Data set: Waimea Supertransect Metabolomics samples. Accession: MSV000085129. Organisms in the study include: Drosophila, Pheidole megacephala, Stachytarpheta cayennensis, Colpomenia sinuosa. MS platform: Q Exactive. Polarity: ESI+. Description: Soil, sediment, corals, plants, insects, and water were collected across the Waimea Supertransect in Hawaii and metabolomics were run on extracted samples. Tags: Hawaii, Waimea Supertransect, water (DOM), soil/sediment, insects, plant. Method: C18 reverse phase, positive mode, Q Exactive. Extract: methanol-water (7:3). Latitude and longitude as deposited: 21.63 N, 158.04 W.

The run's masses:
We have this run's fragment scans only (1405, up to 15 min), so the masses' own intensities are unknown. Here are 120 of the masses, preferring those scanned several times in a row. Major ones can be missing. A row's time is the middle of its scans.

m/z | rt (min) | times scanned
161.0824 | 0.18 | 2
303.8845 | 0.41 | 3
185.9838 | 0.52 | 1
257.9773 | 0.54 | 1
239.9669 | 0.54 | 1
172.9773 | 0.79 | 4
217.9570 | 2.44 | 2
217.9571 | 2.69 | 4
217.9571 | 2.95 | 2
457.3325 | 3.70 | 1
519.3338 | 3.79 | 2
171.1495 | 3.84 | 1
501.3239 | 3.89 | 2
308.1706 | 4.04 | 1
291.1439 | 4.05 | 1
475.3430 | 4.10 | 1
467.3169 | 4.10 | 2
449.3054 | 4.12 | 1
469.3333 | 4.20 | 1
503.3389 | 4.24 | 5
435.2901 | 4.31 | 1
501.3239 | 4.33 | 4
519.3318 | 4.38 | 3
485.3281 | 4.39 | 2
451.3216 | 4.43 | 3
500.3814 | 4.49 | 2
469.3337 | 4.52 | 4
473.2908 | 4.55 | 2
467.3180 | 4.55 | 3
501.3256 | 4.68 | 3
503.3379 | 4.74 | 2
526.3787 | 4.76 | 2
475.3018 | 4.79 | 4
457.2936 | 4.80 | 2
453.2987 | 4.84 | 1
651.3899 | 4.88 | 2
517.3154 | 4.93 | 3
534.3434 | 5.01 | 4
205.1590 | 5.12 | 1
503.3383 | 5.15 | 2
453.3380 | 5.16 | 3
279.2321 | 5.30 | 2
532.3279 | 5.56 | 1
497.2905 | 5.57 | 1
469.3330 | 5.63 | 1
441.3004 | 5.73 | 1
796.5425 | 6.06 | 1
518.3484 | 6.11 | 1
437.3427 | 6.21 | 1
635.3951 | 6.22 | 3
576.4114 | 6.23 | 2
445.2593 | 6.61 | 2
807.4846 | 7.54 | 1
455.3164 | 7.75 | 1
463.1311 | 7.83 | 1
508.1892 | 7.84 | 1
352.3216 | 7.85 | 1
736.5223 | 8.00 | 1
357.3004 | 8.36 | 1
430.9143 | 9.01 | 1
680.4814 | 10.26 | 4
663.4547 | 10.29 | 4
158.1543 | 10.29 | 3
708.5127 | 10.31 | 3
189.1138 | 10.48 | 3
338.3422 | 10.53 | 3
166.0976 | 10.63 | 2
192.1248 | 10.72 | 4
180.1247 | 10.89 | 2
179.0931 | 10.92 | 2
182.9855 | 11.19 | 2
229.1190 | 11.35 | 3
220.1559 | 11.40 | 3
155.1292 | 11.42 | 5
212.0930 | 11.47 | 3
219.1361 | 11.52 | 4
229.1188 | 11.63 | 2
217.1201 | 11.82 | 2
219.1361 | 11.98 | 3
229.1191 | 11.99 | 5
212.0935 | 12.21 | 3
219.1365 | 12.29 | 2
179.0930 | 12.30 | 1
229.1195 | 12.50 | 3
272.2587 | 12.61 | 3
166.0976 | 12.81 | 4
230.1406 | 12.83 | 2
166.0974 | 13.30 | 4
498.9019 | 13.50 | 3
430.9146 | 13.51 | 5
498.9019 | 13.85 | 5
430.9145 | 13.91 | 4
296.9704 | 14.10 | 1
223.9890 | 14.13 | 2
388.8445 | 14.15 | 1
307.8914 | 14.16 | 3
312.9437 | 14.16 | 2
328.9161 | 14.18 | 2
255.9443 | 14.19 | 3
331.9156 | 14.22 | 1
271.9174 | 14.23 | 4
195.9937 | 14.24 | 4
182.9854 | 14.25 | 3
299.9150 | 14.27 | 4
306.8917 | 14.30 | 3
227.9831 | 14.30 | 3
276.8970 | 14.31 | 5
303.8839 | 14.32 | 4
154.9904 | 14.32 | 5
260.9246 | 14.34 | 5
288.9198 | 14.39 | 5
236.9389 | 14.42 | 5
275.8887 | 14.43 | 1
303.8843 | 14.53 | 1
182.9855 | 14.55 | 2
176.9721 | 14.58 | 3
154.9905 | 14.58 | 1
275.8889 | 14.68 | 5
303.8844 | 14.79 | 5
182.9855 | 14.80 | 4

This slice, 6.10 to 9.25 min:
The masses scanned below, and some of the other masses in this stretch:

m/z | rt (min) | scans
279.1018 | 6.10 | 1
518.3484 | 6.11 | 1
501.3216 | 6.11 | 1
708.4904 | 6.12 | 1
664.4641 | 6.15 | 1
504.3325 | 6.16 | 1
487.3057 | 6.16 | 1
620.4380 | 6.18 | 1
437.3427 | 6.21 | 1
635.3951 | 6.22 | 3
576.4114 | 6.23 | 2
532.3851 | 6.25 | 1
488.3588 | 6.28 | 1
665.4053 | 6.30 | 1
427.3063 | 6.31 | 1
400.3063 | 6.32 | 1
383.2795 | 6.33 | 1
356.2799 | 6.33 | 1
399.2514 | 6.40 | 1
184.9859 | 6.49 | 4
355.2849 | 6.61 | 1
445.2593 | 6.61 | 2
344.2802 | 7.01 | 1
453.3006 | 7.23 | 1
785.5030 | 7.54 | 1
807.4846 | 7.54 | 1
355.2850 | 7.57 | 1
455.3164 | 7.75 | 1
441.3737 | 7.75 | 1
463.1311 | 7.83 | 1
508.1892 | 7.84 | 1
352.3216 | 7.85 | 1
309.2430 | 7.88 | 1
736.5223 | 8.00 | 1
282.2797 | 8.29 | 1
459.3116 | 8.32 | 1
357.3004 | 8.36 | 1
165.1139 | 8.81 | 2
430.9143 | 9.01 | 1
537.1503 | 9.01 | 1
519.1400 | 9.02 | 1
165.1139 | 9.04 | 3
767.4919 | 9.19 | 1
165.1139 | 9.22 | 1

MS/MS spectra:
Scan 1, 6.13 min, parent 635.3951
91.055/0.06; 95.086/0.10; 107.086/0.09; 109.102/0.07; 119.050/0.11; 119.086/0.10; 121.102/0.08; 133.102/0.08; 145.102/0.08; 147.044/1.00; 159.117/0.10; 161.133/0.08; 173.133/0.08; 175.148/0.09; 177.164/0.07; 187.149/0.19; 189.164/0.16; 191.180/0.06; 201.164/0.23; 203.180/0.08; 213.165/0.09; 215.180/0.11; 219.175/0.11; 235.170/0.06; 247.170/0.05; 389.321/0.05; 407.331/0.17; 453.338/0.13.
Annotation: C39H55O7+; most likely C39H54O7 as [M+H]+. No structure assigned.
Fragment ions: 91.055: C7H7+; 95.086: C7H11+; 107.086: C8H11+; 109.102: C8H13+; 119.050: C8H7O+; 119.086: C9H11+; 121.102: C9H13+; 133.102: C10H13+; 145.102: C11H13+; 147.044: C9H7O2+; 159.117: C12H15+; 161.133: C12H17+; 173.133: C13H17+; 175.148: C13H19+; 177.164: C13H21+; 187.149: C14H19+; 189.164: C14H21+; 191.180: C14H23+; 201.164: C15H21+; 203.180: C15H23+; 213.165: C16H21+; 215.180: C16H23+; 219.175: C15H23O+; 235.170: C15H23O2+; 247.170: C16H23O2+; 389.321: C29H41+; 407.331: C29H43O+; 453.338: C30H45O3+ (C9H10O4 lost)

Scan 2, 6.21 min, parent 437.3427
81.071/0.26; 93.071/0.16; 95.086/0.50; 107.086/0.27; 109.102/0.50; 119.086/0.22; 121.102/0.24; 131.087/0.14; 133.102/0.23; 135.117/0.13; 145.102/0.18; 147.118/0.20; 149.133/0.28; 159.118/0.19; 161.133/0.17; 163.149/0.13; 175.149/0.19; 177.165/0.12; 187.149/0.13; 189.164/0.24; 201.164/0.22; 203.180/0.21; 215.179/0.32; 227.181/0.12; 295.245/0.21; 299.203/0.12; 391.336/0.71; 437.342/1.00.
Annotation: Composition C30H45O2+; not identified further. Likely class: Prenol lipids.
Fragment ions: 81.071: C6H9+; 93.071: C7H9+; 95.086: C7H11+; 107.086: C8H11+; 109.102: C8H13+; 119.086: C9H11+; 121.102: C9H13+; 131.087: C10H11+; 133.102: C10H13+; 135.117: C10H15+; 145.102: C11H13+; 147.118: C11H15+; 149.133: C11H17+; 159.118: C12H15+; 161.133: C12H17+; 163.149: C12H19+; 175.149: C13H19+; 177.165: C13H21+; 187.149: C14H19+; 189.164: C14H21+; 201.164: C15H21+; 203.180: C15H23+; 227.181: C17H23+; 299.203: C20H27O2+ (C10H18 lost); 391.336: C29H43+ (CH2O2 lost); 437.342: C30H45O2+ (precursor)

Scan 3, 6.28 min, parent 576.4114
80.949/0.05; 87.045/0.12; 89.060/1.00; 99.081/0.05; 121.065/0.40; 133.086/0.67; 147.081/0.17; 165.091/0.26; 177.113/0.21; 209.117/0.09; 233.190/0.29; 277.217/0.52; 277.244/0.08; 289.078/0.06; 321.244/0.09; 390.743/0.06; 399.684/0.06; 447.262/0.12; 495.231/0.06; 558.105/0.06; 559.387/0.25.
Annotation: [M+NH4]+ of C30H54O9; best candidate, uncertain: Anapoe-X-114, CC(C)(C)CC(C)(C)c1ccc(OCCOCCOCCOCCOCCOCCOCCOCCO)cc1.
Fragment ions: 87.045: C4H7O2+; 89.060: C4H9O2+; 99.081: C6H11O+; 121.065: C8H9O+; 133.086: C6H13O3+; 147.081: C10H11O+; 165.091: C10H13O2+; 177.113: C8H17O4+; 209.117: C12H17O3+; 277.217: C18H29O2+; 447.262: C22H39O9+ (C8H19N lost); 559.387: C30H55O9+ (NH3 lost)
Chance of each structure for C30H54O9 [M+NH4]+: 0.51 Anapoe-X-114, CC(C)(C)CC(C)(C)c1ccc(OCCOCCOCCOCCOCCOCCOCCOCCO)cc1; 0.11 CCCCCCCCc1ccc(OCCOCCOCCOCCOCCOCCOCCOCCO)cc1; 0.38 none of these

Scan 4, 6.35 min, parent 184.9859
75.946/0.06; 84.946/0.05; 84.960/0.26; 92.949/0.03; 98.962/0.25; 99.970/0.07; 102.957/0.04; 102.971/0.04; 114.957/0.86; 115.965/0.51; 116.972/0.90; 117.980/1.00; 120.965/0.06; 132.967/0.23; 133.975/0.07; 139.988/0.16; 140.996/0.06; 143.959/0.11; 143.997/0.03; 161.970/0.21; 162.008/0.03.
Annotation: Reads as inorganic or metal-containing ion.

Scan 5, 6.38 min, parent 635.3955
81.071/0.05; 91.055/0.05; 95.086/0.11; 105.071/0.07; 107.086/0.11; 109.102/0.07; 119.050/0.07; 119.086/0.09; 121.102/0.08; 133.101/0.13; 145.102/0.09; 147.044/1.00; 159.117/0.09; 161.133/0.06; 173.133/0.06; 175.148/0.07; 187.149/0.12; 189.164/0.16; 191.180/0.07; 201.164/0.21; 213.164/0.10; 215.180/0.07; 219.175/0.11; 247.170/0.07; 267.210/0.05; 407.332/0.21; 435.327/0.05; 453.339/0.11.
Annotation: C39H55O7+; most likely C39H54O7 as [M+H]+. No structure assigned.
Fragment ions: 81.071: C6H9+; 91.055: C7H7+; 95.086: C7H11+; 105.071: C8H9+; 107.086: C8H11+; 109.102: C8H13+; 119.050: C8H7O+; 119.086: C9H11+; 121.102: C9H13+; 133.101: C10H13+; 145.102: C11H13+; 147.044: C9H7O2+; 159.117: C12H15+; 161.133: C12H17+; 173.133: C13H17+; 175.148: C13H19+; 187.149: C14H19+; 189.164: C14H21+; 191.180: C14H23+; 201.164: C15H21+; 213.164: C16H21+; 215.180: C16H23+; 219.175: C15H23O+; 247.170: C16H23O2+; 407.332: C29H43O+; 435.327: C30H43O2+; 453.339: C30H45O3+ (C9H10O4 lost)

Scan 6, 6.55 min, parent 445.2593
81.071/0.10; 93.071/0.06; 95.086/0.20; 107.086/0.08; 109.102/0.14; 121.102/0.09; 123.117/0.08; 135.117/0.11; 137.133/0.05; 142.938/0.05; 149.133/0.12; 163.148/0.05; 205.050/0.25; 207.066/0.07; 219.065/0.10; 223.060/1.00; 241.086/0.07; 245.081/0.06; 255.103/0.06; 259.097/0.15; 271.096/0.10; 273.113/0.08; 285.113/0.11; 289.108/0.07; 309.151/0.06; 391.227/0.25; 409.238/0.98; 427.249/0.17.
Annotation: Composition C26H37O6+; not identified further.
Fragment ions: 81.071: C6H9+; 93.071: C7H9+; 95.086: C7H11+; 107.086: C8H11+; 109.102: C8H13+; 121.102: C9H13+; 123.117: C9H15+; 135.117: C10H15+; 137.133: C10H17+; 149.133: C11H17+; 163.148: C12H19+; 205.050: C11H9O4+; 207.066: C11H11O4+; 219.065: C12H11O4+; 223.060: C11H11O5+; 245.081: C14H13O4+; 255.103: C16H15O3+ (C10H22O3 lost); 259.097: C15H15O4+ (C11H22O2 lost); 271.096: C16H15O4+ (C10H22O2 lost); 273.113: C16H17O4+ (C10H20O2 lost); 285.113: C17H17O4+ (C9H20O2 lost); 289.108: C16H17O5+ (C10H20O lost); 391.227: C26H31O3+ (3 H2O lost); 409.238: C26H33O4+ (2 H2O lost); 427.249: C26H35O5+ (H2O lost)

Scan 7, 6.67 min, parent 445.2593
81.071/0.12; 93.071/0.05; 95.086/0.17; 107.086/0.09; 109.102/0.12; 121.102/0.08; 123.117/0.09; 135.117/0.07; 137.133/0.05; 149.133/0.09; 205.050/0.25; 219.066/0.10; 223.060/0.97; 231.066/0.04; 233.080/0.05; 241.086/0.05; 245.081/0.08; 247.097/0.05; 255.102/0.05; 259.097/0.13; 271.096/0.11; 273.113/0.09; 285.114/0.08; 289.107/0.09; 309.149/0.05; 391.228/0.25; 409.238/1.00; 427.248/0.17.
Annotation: Composition C26H37O6+; not identified further.
Fragment ions: 81.071: C6H9+; 93.071: C7H9+; 95.086: C7H11+; 107.086: C8H11+; 109.102: C8H13+; 121.102: C9H13+; 123.117: C9H15+; 135.117: C10H15+; 137.133: C10H17+; 149.133: C11H17+; 205.050: C11H9O4+; 219.066: C12H11O4+; 223.060: C11H11O5+; 231.066: C13H11O4+; 241.086: C15H13O3+; 245.081: C14H13O4+; 247.097: C14H15O4+ (C12H22O2 lost); 255.102: C16H15O3+ (C10H22O3 lost); 259.097: C15H15O4+ (C11H22O2 lost); 273.113: C16H17O4+ (C10H20O2 lost); 285.114: C17H17O4+ (C9H20O2 lost); 289.107: C16H17O5+ (C10H20O lost); 391.228: C26H31O3+ (3 H2O lost); 409.238: C26H33O4+ (2 H2O lost); 427.248: C26H35O5+ (H2O lost)

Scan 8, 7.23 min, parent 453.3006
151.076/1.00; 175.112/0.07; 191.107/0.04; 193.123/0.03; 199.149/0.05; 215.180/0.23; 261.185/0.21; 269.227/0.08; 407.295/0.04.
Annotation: Ion formula probably C29H41O4+.
Fragment ions: 151.076: C9H11O2+; 175.112: C12H15O+; 199.149: C15H19+; 215.180: C16H23+; 261.185: C17H25O2+ (C12H16O2 lost); 269.227: C20H29+ (C9H12O4 lost); 407.295: C28H39O2+ (CH2O2 lost)

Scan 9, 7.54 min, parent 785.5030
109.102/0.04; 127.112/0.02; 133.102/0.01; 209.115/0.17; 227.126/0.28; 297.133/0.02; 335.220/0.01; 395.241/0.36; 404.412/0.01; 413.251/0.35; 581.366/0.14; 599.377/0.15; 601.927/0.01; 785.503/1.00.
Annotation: Fragments with one fitting formula: 127.112 C8H15O+, 109.102 C8H13+. No confident formula. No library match.

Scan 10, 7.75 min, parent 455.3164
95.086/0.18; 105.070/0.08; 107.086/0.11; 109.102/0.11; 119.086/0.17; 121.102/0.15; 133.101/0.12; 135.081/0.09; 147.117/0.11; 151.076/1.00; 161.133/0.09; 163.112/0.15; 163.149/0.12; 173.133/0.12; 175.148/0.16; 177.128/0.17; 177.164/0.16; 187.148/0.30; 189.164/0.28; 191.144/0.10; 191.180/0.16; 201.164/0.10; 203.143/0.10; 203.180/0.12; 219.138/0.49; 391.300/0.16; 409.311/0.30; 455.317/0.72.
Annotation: Composition C29H43O4+; not identified further. Likely class: Prenol lipids.
Fragment ions: 95.086: C7H11+; 105.070: C8H9+; 107.086: C8H11+; 109.102: C8H13+; 119.086: C9H11+; 121.102: C9H13+; 133.101: C10H13+; 135.081: C9H11O+; 147.117: C11H15+; 151.076: C9H11O2+; 161.133: C12H17+; 163.112: C11H15O+; 163.149: C12H19+; 173.133: C13H17+; 175.148: C13H19+; 177.128: C12H17O+; 177.164: C13H21+; 187.148: C14H19+; 189.164: C14H21+; 191.144: C13H19O+; 191.180: C14H23+; 201.164: C15H21+; 203.143: C14H19O+; 203.180: C15H23+; 219.138: C14H19O2+; 391.300: C28H39O+ (CH2O2 + H2O lost); 409.311: C28H41O2+ (CH2O2 lost); 455.317: C29H43O4+ (precursor)

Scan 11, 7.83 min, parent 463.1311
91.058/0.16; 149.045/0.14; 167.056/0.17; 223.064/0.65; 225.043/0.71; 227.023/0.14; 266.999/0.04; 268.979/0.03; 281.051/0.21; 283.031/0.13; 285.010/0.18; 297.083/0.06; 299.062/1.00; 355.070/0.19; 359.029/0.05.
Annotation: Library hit: CC1CN(c2ccc(OC(F)(F)F)cc2)CC(C)N1S(=O)(=O)c1cccc2c1CC(C(=O)O)C2; C23H25F3N2O5S; [M+H-2H2O]+.
Fragment ions: 91.058: C4H11S+; 281.051: C16H11NO2S+•; 283.031: C15H9NO3S+•; 297.083: C20H10FN2+; 299.062: C16H13NO3S+•; 355.070: C19H10F3N2O2+

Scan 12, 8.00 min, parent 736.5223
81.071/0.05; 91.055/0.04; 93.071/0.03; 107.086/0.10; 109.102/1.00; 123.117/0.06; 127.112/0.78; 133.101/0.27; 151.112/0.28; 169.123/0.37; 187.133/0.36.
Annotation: Candidate ion formulas, none certain: C38H74NO12+ 0.61. Assuming C38H74NO12+: fragments: 187.133 C10H19O3+, 169.123 C10H17O2+, 151.112 C10H15O+, 133.101 C10H13+, 127.112 C8H15O+, 123.117 C9H15+, 109.102 C8H13+, 107.086 C8H11+, 81.071 C6H9+. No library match.

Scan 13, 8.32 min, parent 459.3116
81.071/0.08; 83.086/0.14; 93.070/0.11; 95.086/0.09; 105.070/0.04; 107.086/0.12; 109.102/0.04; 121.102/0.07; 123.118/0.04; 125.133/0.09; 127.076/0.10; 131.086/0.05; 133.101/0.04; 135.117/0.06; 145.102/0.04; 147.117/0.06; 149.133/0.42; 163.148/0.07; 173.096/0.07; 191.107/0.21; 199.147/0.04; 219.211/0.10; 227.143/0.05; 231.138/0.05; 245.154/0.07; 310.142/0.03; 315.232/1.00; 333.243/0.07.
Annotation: Composition C28H43O5+; not identified further. Likely class: Prenol lipids.
Fragment ions: 81.071: C6H9+; 83.086: C6H11+; 93.070: C7H9+; 95.086: C7H11+; 105.070: C8H9+; 107.086: C8H11+; 109.102: C8H13+; 121.102: C9H13+; 123.118: C9H15+; 125.133: C9H17+; 127.076: C7H11O2+; 131.086: C10H11+; 135.117: C10H15+; 145.102: C11H13+; 147.117: C11H15+; 149.133: C11H17+; 163.148: C12H19+; 173.096: C12H13O+; 191.107: C12H15O2+; 219.211: C16H27+; 227.143: C16H19O+; 231.138: C15H19O2+; 245.154: C16H21O2+; 315.232: C21H31O2+ (C7H12O3 lost); 333.243: C21H33O3+ (C7H10O2 lost)

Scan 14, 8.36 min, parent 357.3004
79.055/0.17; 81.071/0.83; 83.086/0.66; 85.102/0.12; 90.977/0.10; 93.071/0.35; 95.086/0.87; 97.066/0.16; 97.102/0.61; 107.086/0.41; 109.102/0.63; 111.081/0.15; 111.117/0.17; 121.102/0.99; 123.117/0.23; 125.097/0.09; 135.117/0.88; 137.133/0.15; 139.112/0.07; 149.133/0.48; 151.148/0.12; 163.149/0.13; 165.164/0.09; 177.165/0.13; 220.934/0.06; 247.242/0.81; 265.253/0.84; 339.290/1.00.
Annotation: C21H40O4, seen as [M+H]+: MG 18:1. Class: monoacylglycerol.
Fragment ions: 81.071: C6H9+; 83.086: C6H11+; 85.102: C6H13+; 93.071: C7H9+; 95.086: C7H11+; 97.066: C6H9O+; 97.102: C7H13+; 107.086: C8H11+; 109.102: C8H13+; 111.081: C7H11O+; 111.117: C8H15+; 121.102: C9H13+; 123.117: C9H15+; 125.097: C8H13O+; 135.117: C10H15+; 137.133: C10H17+; 139.112: C9H15O+; 149.133: C11H17+; 151.148: C11H19+; 163.149: C12H19+; 165.164: C12H21+ (C9H20O4 lost); 177.165: C13H21+; 247.242: C18H31+; 265.253: C18H33O+ (C3H8O3 lost); 339.290: C21H39O3+ (H2O lost)

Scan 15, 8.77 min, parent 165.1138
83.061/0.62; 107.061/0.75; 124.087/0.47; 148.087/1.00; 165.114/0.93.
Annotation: Composition C8H13N4+; not identified further.
Fragment ions: 83.061: C4H7N2+ (C4H6N2 lost); 107.061: C6H7N2+ (C2H6N2 lost); 124.087: C6H10N3+ (C2H3N lost); 148.087: C8H10N3+ (NH3 lost); 165.114: C8H13N4+ (precursor)

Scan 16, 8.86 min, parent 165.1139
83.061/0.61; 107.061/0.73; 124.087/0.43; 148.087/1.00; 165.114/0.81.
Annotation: Composition C8H13N4+; not identified further.
Fragment ions: 83.061: C4H7N2+ (C4H6N2 lost); 107.061: C6H7N2+ (C2H6N2 lost); 124.087: C6H10N3+ (C2H3N lost); 148.087: C8H10N3+ (NH3 lost); 165.114: C8H13N4+ (precursor)

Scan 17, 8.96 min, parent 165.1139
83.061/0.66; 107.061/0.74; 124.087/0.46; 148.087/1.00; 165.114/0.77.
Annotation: Composition C8H13N4+; not identified further.
Fragment ions: 83.061: C4H7N2+ (C4H6N2 lost); 107.061: C6H7N2+ (C2H6N2 lost); 124.087: C6H10N3+ (C2H3N lost); 148.087: C8H10N3+ (NH3 lost); 165.114: C8H13N4+ (precursor)

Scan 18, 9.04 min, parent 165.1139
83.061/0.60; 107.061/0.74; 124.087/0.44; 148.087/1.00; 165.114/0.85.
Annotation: Composition C8H13N4+; not identified further.
Fragment ions: 83.061: C4H7N2+ (C4H6N2 lost); 107.061: C6H7N2+ (C2H6N2 lost); 124.087: C6H10N3+ (C2H3N lost); 148.087: C8H10N3+ (NH3 lost); 165.114: C8H13N4+ (precursor)

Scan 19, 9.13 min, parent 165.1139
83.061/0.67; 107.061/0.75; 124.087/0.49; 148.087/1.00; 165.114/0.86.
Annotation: Composition C8H13N4+; not identified further.
Fragment ions: 83.061: C4H7N2+ (C4H6N2 lost); 107.061: C6H7N2+ (C2H6N2 lost); 124.087: C6H10N3+ (C2H3N lost); 148.087: C8H10N3+ (NH3 lost); 165.114: C8H13N4+ (precursor)

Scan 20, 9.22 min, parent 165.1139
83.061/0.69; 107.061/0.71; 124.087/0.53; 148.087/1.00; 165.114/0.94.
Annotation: Composition C8H13N4+; not identified further.
Fragment ions: 83.061: C4H7N2+ (C4H6N2 lost); 107.061: C6H7N2+ (C2H6N2 lost); 124.087: C6H10N3+ (C2H3N lost); 148.087: C8H10N3+ (NH3 lost); 165.114: C8H13N4+ (precursor)

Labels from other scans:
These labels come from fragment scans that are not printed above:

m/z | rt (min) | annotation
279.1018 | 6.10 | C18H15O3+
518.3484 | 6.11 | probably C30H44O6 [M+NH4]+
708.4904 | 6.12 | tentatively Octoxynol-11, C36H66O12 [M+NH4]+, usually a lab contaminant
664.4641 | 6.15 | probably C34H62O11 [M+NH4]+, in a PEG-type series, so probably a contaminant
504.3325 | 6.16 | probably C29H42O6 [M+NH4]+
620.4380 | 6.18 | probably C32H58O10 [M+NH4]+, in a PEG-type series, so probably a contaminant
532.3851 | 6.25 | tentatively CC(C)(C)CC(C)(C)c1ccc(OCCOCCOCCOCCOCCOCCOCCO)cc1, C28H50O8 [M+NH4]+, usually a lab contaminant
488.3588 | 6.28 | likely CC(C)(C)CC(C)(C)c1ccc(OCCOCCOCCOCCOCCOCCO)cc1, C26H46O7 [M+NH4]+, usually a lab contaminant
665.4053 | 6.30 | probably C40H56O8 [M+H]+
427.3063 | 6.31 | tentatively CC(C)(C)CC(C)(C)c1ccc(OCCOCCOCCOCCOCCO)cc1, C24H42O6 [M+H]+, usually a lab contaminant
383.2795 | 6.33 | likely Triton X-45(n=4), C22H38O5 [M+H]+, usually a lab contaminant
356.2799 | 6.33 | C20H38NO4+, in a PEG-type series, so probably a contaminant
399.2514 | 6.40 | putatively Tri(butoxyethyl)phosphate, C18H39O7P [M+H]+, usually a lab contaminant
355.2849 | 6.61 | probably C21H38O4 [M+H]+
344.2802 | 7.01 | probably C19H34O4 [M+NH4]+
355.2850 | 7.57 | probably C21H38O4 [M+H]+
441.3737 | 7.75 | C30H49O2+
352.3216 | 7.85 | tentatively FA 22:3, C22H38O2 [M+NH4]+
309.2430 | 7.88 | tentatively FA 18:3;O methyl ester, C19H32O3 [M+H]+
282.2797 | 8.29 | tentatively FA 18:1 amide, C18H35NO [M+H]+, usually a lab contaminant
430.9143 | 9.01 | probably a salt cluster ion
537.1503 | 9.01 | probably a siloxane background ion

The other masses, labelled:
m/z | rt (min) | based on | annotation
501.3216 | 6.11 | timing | probably [M+H]+ of the molecule that gives 518.3484 (C30H44O6)
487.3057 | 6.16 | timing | probably [M+H]+ of the molecule that gives 504.3325 (C29H42O6)
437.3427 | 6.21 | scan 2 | C30H45O2+
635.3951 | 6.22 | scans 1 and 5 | probably C39H54O7 [M+H]+
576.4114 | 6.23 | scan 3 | tentatively Anapoe-X-114, C30H54O9 [M+NH4]+, usually a lab contaminant
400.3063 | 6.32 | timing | probably [M+NH4]+ of the molecule that gives 383.2795 (likely Triton X-45(n=4)), usually a lab contaminant
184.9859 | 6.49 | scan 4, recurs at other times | probably an inorganic or metal-containing ion (perhaps background, or a peak's tail)
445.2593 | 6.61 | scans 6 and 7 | C26H37O6+
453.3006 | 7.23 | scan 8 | tentatively C29H41O4+
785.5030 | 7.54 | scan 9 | unknown
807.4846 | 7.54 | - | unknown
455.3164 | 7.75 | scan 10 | C29H43O4+
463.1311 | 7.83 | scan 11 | putatively CC1CN(c2ccc(OC(F)(F)F)cc2)CC(C)N1S(=O)(=O)c1cccc2c1CC(C(=O)O)C2, C23H25F3N2O5S [M+H-2H2O]+
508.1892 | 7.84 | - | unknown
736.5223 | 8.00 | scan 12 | unknown
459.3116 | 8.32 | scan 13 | C28H43O5+
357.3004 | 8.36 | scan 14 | putatively MG 18:1, C21H40O4 [M+H]+
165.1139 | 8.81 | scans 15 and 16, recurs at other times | C8H13N4+ (perhaps background, or a peak's tail)
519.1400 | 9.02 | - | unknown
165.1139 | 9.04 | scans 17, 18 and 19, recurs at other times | C8H13N4+ (perhaps background, or a peak's tail)
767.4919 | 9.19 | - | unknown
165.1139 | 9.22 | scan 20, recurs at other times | C8H13N4+ (perhaps background, or a peak's tail)

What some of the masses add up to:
- At 6.11 min, 2 masses probably come from one molecule, C30H44O6: 518.3484 [M+NH4]+ and 501.3216 [M+H]+.
- At 6.16 min, 2 masses probably come from one molecule, C29H42O6: 504.3325 [M+NH4]+ and 487.3057 [M+H]+.
- At 6.33 min, 2 masses probably come from one molecule, likely Triton X-45(n=4) (C22H38O5), usually a lab contaminant: 383.2795 [M+H]+ and 400.3063 [M+NH4]+.